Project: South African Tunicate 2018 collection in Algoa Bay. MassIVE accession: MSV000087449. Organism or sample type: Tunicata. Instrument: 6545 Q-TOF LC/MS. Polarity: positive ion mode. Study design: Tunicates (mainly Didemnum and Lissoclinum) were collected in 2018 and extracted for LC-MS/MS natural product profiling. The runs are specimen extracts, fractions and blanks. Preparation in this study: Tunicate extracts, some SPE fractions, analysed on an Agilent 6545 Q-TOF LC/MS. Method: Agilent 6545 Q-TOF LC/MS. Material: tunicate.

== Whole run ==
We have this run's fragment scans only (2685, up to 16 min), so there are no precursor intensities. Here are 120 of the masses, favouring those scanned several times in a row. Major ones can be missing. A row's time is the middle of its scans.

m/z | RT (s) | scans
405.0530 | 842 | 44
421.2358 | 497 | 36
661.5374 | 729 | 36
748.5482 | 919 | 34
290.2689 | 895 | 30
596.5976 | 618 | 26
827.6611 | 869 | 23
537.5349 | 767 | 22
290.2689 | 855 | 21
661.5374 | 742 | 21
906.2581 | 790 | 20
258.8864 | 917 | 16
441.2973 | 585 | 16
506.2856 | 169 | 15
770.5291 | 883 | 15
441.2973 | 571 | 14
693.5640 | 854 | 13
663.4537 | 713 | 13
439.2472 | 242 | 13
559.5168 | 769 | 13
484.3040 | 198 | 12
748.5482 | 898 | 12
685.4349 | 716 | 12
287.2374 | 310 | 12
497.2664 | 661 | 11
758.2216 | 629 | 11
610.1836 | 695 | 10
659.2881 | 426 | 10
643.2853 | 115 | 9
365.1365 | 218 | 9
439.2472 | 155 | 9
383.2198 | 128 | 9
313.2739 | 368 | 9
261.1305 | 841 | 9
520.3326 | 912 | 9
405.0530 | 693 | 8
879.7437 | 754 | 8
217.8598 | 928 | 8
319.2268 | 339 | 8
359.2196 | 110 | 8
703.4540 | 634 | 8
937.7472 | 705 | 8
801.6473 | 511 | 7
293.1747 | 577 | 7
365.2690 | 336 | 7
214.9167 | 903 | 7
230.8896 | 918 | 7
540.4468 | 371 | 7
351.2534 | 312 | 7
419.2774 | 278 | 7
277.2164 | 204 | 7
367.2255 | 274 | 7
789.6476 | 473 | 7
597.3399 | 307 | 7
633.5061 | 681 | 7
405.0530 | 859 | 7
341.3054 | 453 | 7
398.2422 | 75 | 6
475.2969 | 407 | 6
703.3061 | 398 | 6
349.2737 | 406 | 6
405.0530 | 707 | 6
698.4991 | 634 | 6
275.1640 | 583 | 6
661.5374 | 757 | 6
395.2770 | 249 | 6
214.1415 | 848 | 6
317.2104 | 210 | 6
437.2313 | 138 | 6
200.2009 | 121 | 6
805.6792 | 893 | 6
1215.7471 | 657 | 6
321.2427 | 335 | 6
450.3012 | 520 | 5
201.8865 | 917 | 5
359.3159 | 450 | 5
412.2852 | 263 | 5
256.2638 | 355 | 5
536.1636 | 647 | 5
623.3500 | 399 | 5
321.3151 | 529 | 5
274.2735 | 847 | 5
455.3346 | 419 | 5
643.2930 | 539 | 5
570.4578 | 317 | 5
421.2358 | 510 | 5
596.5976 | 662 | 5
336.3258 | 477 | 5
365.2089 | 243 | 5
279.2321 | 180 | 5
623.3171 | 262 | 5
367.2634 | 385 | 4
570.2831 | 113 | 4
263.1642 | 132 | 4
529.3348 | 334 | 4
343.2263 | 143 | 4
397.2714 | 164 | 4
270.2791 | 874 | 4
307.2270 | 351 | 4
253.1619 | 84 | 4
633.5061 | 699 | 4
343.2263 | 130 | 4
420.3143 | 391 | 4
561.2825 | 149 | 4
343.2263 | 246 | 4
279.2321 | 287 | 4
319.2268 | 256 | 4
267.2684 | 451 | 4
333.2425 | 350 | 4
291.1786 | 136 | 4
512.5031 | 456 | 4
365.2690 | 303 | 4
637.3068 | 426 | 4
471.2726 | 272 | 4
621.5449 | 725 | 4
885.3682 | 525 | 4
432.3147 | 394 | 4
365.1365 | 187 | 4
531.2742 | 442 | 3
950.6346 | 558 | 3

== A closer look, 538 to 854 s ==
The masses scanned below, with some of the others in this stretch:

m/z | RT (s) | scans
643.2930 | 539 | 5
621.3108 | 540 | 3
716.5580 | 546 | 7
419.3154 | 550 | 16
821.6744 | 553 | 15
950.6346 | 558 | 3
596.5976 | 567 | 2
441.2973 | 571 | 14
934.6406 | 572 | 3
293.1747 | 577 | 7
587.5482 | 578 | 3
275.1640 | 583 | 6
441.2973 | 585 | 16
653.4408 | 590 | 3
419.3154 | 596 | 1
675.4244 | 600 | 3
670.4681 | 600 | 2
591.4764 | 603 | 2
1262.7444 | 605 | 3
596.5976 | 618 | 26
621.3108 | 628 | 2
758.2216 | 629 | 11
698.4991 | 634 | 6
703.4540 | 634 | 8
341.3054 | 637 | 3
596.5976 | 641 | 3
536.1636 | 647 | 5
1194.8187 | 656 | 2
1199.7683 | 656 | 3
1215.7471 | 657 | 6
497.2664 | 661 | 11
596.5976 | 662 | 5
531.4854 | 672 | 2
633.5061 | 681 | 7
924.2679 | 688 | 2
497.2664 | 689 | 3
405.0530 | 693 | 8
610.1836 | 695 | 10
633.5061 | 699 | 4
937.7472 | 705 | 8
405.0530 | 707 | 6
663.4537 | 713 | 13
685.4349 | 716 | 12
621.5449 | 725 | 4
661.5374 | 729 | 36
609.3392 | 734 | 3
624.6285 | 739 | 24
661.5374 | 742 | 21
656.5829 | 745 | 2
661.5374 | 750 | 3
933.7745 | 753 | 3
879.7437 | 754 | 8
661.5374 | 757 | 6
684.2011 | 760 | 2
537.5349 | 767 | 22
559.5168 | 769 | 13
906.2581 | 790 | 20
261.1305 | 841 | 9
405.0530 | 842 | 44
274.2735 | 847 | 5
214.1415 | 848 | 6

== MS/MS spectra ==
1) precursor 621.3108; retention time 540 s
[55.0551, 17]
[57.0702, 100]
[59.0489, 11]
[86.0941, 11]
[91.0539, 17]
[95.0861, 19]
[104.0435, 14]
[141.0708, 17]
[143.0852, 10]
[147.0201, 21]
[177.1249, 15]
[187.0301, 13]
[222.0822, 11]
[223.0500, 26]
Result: Fragment formulas: 95.0861 C7H11+, 57.0702 C4H9+, 55.0551 C4H7+. Best ion formula, uncertain: C34H45N4O5S+.

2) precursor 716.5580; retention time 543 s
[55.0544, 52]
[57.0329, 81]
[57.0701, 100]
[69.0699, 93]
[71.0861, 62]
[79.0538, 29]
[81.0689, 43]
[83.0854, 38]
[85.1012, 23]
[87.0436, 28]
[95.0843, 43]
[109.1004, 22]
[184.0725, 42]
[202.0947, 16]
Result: Best ion formula, uncertain: C40H79NO7P+.

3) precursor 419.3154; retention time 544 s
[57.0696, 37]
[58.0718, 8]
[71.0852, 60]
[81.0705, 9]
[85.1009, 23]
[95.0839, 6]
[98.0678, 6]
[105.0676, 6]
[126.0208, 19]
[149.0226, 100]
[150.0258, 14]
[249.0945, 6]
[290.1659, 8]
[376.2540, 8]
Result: Likely formula C26H42O4 ([M+H]+, ion C26H43O4+). A better scan would help confirm this.
Ranked candidates for C26H42O4 [M+H]+:
  Diisononyl phthalate, CC(C)CCCCCCOC(=O)c1ccccc1C(=O)OCCCCCCC(C)C: 0.27
  Octyl decyl phthalate, CCCCCCCCCCOC(=O)c1ccccc1C(=O)OCCCCCCCC: 0.04
  not listed: 0.69

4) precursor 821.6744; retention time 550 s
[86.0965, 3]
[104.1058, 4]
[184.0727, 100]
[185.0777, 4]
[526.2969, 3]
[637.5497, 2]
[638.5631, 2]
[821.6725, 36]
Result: The ion is C45H94N2O8P+. Likely class: Glycerophospholipids.

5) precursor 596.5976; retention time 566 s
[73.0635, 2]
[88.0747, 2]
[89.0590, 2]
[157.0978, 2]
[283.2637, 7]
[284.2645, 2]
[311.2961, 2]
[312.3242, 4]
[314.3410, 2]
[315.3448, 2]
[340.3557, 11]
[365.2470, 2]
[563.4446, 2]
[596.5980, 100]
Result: Assigned product ions: 340.3557 C22H46NO+, 314.3410 C20H44NO+, 312.3242 C20H42NO+, 283.2637 C18H35O2+, 88.0747 C4H10NO+. The ion is C38H78NO3+.

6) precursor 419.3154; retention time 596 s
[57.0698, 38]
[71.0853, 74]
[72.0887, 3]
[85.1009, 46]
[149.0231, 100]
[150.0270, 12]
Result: Precursor ion composition C26H43O4+; no structure assigned.

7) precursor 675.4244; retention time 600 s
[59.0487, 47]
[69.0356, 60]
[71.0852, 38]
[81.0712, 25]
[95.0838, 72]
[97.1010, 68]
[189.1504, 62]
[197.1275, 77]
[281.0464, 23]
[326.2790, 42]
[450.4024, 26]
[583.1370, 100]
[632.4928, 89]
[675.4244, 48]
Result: Best ion formula, uncertain: C40H60NaO7+. Another ion of the same compound would help confirm this.

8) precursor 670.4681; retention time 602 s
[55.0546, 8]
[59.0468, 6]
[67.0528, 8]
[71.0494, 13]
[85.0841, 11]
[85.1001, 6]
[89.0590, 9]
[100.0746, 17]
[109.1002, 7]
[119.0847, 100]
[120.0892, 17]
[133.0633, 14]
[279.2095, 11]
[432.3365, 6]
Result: Best ion formula, uncertain: C40H64NO7+.

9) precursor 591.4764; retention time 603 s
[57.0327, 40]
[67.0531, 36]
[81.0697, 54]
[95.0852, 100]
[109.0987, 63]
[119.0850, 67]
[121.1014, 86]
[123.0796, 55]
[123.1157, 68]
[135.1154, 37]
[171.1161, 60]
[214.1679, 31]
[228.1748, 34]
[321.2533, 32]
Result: Low-mass fragments fit 171.1161 C13H15+, 121.1014 C9H13+, 119.0850 C9H11+, 95.0852 C7H11+, 81.0697 C6H9+. No formula scored well. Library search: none.

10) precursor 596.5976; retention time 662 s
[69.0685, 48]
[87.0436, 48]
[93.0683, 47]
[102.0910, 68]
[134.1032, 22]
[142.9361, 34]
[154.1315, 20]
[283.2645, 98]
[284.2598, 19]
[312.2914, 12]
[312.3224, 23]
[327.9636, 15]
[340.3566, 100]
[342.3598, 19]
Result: The ion is C38H78NO3+.

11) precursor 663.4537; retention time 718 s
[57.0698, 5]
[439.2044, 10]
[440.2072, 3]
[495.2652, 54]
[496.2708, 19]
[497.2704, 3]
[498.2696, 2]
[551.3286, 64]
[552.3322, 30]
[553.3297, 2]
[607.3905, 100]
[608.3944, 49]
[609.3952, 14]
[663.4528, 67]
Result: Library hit: Tris(2,4-di-tert-butylphenyl)phosphate; C42H63O4P; [M+H]+; CC(C)(C)c1ccc(OP(=O)(Oc2ccc(C(C)(C)C)cc2C(C)(C)C)Oc2ccc(C(C)(C)C)cc2C(C)(C)C)c(C(C)(C)C)c1. No standard was run, so an isomer is possible.

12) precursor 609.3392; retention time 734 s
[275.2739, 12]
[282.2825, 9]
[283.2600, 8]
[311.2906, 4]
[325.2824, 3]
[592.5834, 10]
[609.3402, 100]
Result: Best ion formula, uncertain: C32H45N6O6+. A better scan would help confirm this.

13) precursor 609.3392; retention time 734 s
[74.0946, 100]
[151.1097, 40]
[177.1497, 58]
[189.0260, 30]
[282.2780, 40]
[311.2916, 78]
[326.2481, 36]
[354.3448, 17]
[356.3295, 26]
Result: Best ion formula, uncertain: C32H45N6O6+. A better scan would help confirm this.

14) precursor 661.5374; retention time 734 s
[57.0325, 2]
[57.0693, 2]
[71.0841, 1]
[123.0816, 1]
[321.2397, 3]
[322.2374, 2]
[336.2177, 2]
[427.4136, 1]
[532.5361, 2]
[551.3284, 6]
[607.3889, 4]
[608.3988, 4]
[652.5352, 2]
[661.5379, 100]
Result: Best ion formula, uncertain: C39H74NaO6+. A better scan would help confirm this.

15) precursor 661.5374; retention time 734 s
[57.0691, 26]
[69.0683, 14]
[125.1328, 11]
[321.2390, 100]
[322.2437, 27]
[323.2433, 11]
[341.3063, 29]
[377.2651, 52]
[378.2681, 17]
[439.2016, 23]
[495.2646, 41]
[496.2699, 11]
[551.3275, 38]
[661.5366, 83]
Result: Assigned ions: 377.2651 C21H38NaO4+, 341.3063 C21H41O3+, 321.2390 C18H34NaO3+, 57.0691 C4H9+. Best ion formula, uncertain: C39H74NaO6+.

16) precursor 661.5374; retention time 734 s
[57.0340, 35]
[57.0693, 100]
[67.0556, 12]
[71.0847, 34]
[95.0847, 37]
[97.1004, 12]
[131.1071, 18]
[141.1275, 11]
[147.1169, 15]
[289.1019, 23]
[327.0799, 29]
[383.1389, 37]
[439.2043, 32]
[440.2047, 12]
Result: Best ion formula, uncertain: C39H74NaO6+. A better scan would help confirm this.

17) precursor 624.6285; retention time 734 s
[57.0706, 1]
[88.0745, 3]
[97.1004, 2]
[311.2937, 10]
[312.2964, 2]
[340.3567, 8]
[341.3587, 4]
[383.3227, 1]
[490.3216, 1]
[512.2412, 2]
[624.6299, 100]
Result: Tentatively 2-[2-hydroxyethyl(octadecyl)amino]ethyl octadecanoate, CCCCCCCCCCCCCCCCCCN(CCO)CCOC(=O)CCCCCCCCCCCCCCCCC or a related isomer (C40H81NO3, [M+H]+).

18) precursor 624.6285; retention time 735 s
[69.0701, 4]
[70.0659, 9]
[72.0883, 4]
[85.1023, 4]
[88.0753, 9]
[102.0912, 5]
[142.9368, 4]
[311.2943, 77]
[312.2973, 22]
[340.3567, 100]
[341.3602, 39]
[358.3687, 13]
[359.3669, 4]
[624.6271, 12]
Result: [M+H]+ of C40H81NO3; probably 2-[2-hydroxyethyl(octadecyl)amino]ethyl octadecanoate, CCCCCCCCCCCCCCCCCCN(CCO)CCOC(=O)CCCCCCCCCCCCCCCCC or a near isomer. Likely class: Fatty Acyls.

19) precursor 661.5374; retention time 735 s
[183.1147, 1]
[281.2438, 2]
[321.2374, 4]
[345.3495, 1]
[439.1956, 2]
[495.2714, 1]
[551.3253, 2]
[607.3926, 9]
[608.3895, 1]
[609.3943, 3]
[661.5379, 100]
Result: Best ion formula, uncertain: C39H74NaO6+. A better scan would help confirm this.

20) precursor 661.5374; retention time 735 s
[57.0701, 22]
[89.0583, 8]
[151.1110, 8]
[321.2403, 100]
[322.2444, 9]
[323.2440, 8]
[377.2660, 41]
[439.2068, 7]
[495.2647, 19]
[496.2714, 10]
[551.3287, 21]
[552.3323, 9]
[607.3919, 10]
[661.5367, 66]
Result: Assigned ions: 377.2660 C21H38NaO4+, 321.2403 C18H34NaO3+, 151.1110 C10H15O+, 57.0701 C4H9+. Best ion formula, uncertain: C39H74NaO6+.

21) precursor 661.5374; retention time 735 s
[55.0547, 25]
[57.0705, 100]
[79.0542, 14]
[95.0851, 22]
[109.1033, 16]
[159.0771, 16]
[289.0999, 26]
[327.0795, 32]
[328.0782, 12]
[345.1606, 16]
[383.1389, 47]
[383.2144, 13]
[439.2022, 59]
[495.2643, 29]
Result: Best ion formula, uncertain: C39H74NaO6+. A better scan would help confirm this.

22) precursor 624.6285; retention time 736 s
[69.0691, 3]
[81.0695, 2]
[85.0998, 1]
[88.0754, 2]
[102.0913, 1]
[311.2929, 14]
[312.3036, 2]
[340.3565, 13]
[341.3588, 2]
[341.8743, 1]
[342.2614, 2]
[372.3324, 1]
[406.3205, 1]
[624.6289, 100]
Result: Fragment formulas: 340.3565 C22H46NO+, 311.2929 C20H39O2+, 69.0691 C5H9+. Tentatively 2-[2-hydroxyethyl(octadecyl)amino]ethyl octadecanoate, CCCCCCCCCCCCCCCCCCN(CCO)CCOC(=O)CCCCCCCCCCCCCCCCC or a related isomer (C40H81NO3, [M+H]+). Likely class: Fatty Acyls.

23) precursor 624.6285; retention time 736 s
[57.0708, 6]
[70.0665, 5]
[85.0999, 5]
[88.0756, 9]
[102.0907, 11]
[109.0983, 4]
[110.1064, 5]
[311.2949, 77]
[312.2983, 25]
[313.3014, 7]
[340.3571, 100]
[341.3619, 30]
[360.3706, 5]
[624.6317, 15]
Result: [M+H]+ of C40H81NO3; probably 2-[2-hydroxyethyl(octadecyl)amino]ethyl octadecanoate, CCCCCCCCCCCCCCCCCCN(CCO)CCOC(=O)CCCCCCCCCCCCCCCCC or a near isomer.

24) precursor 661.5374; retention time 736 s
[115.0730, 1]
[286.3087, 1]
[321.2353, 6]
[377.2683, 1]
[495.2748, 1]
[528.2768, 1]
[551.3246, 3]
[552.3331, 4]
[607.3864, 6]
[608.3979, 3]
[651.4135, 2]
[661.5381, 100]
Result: Best ion formula, uncertain: C39H74NaO6+. A better scan would help confirm this.

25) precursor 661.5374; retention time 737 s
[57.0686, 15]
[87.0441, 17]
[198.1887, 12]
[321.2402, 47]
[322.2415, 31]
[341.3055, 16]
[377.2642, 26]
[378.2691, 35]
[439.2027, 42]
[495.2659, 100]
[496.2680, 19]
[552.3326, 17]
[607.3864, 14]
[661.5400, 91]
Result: Fragments: 377.2642 C21H38NaO4+, 321.2402 C18H34NaO3+, 87.0441 C4H7O2+. Best ion formula, uncertain: C39H74NaO6+. Much of the strong signal is not assigned to this ion.

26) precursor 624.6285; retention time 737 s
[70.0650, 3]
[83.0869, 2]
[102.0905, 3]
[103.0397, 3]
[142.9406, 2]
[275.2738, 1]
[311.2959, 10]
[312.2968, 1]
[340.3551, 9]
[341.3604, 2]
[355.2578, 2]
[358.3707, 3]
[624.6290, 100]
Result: Best ion formula, uncertain: C40H82NO3+. A better scan would help confirm this.

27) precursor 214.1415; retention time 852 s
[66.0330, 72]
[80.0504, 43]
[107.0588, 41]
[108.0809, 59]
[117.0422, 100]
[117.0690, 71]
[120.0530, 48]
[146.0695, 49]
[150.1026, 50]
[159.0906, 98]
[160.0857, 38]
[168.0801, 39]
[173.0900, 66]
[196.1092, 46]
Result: Low-mass fragments fit 66.0330 C4H4N+. No formula scored well. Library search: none.

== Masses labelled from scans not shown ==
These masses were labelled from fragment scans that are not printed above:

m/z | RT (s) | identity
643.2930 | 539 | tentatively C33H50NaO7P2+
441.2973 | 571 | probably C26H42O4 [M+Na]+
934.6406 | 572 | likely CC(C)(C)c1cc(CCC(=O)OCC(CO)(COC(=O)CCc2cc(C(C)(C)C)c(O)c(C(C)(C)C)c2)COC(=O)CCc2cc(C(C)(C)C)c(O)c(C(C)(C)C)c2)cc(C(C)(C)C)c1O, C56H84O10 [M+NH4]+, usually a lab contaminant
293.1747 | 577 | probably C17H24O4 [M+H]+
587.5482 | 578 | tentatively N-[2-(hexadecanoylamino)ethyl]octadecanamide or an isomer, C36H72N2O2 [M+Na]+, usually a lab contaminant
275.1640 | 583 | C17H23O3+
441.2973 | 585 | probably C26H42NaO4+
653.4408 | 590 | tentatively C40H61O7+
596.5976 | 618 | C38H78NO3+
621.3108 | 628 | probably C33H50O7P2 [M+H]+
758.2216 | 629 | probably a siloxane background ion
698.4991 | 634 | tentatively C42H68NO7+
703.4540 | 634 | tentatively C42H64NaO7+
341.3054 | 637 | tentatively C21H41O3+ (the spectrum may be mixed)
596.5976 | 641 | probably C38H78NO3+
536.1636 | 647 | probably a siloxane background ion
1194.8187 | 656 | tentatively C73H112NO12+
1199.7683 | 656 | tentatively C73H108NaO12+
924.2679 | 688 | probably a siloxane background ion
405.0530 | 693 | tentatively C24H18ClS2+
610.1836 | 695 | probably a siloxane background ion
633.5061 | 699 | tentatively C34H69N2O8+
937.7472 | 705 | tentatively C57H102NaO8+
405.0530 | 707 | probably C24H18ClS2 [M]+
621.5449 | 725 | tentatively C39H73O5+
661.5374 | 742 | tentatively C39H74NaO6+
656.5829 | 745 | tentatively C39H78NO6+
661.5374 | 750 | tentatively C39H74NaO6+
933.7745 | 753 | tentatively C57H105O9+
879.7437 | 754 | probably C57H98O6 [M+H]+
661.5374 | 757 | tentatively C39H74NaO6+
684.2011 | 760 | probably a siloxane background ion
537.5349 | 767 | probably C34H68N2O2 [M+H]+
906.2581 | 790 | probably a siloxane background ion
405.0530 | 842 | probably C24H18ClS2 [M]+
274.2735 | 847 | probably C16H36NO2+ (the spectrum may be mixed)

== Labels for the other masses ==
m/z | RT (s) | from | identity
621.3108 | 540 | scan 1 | tentatively C34H45N4O5S+
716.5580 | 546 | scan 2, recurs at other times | tentatively C40H79NO7P+ (perhaps background, or a peak's tail)
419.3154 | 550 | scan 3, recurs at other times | probably C26H42O4 [M+H]+ (perhaps background, or a peak's tail)
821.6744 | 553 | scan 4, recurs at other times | C45H94N2O8P+ (perhaps background, or a peak's tail)
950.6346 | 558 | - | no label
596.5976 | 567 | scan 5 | C38H78NO3+
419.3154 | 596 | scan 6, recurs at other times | C26H43O4+ (perhaps background, or a peak's tail)
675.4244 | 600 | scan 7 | tentatively C40H60NaO7+
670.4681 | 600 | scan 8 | tentatively C40H64NO7+
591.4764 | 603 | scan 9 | no label
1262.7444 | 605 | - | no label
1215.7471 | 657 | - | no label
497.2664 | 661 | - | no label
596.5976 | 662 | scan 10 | C38H78NO3+
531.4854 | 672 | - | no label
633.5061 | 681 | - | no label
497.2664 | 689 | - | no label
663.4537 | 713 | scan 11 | putatively Tris(2,4-di-tert-butylphenyl)phosphate, C42H63O4P [M+H]+, usually a lab contaminant
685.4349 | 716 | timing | probably [M+Na]+ of the molecule that gives 663.4537 (putatively Tris(2,4-di-tert-butylphenyl)phosphate), usually a lab contaminant
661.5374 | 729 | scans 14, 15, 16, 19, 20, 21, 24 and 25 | tentatively C39H74NaO6+
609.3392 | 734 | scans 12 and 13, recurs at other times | tentatively C32H45N6O6+ (perhaps background, or a peak's tail)
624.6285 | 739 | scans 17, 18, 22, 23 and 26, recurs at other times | likely 2-[2-hydroxyethyl(octadecyl)amino]ethyl octadecanoate or an isomer, C40H81NO3 [M+H]+, usually a lab contaminant (perhaps background, or a peak's tail)
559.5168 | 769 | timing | probably [M+Na]+ of the molecule that gives 537.5349 (C34H68N2O2)
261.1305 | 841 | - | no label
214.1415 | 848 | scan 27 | no label

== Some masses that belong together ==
- At 713 s, 2 masses probably come from one molecule, putatively Tris(2,4-di-tert-butylphenyl)phosphate (C42H63O4P), usually a lab contaminant: 663.4537 [M+H]+ and 685.4349 [M+Na]+.
- At 767 s, 2 masses probably come from one molecule, C34H68N2O2: 537.5349 [M+H]+ and 559.5168 [M+Na]+.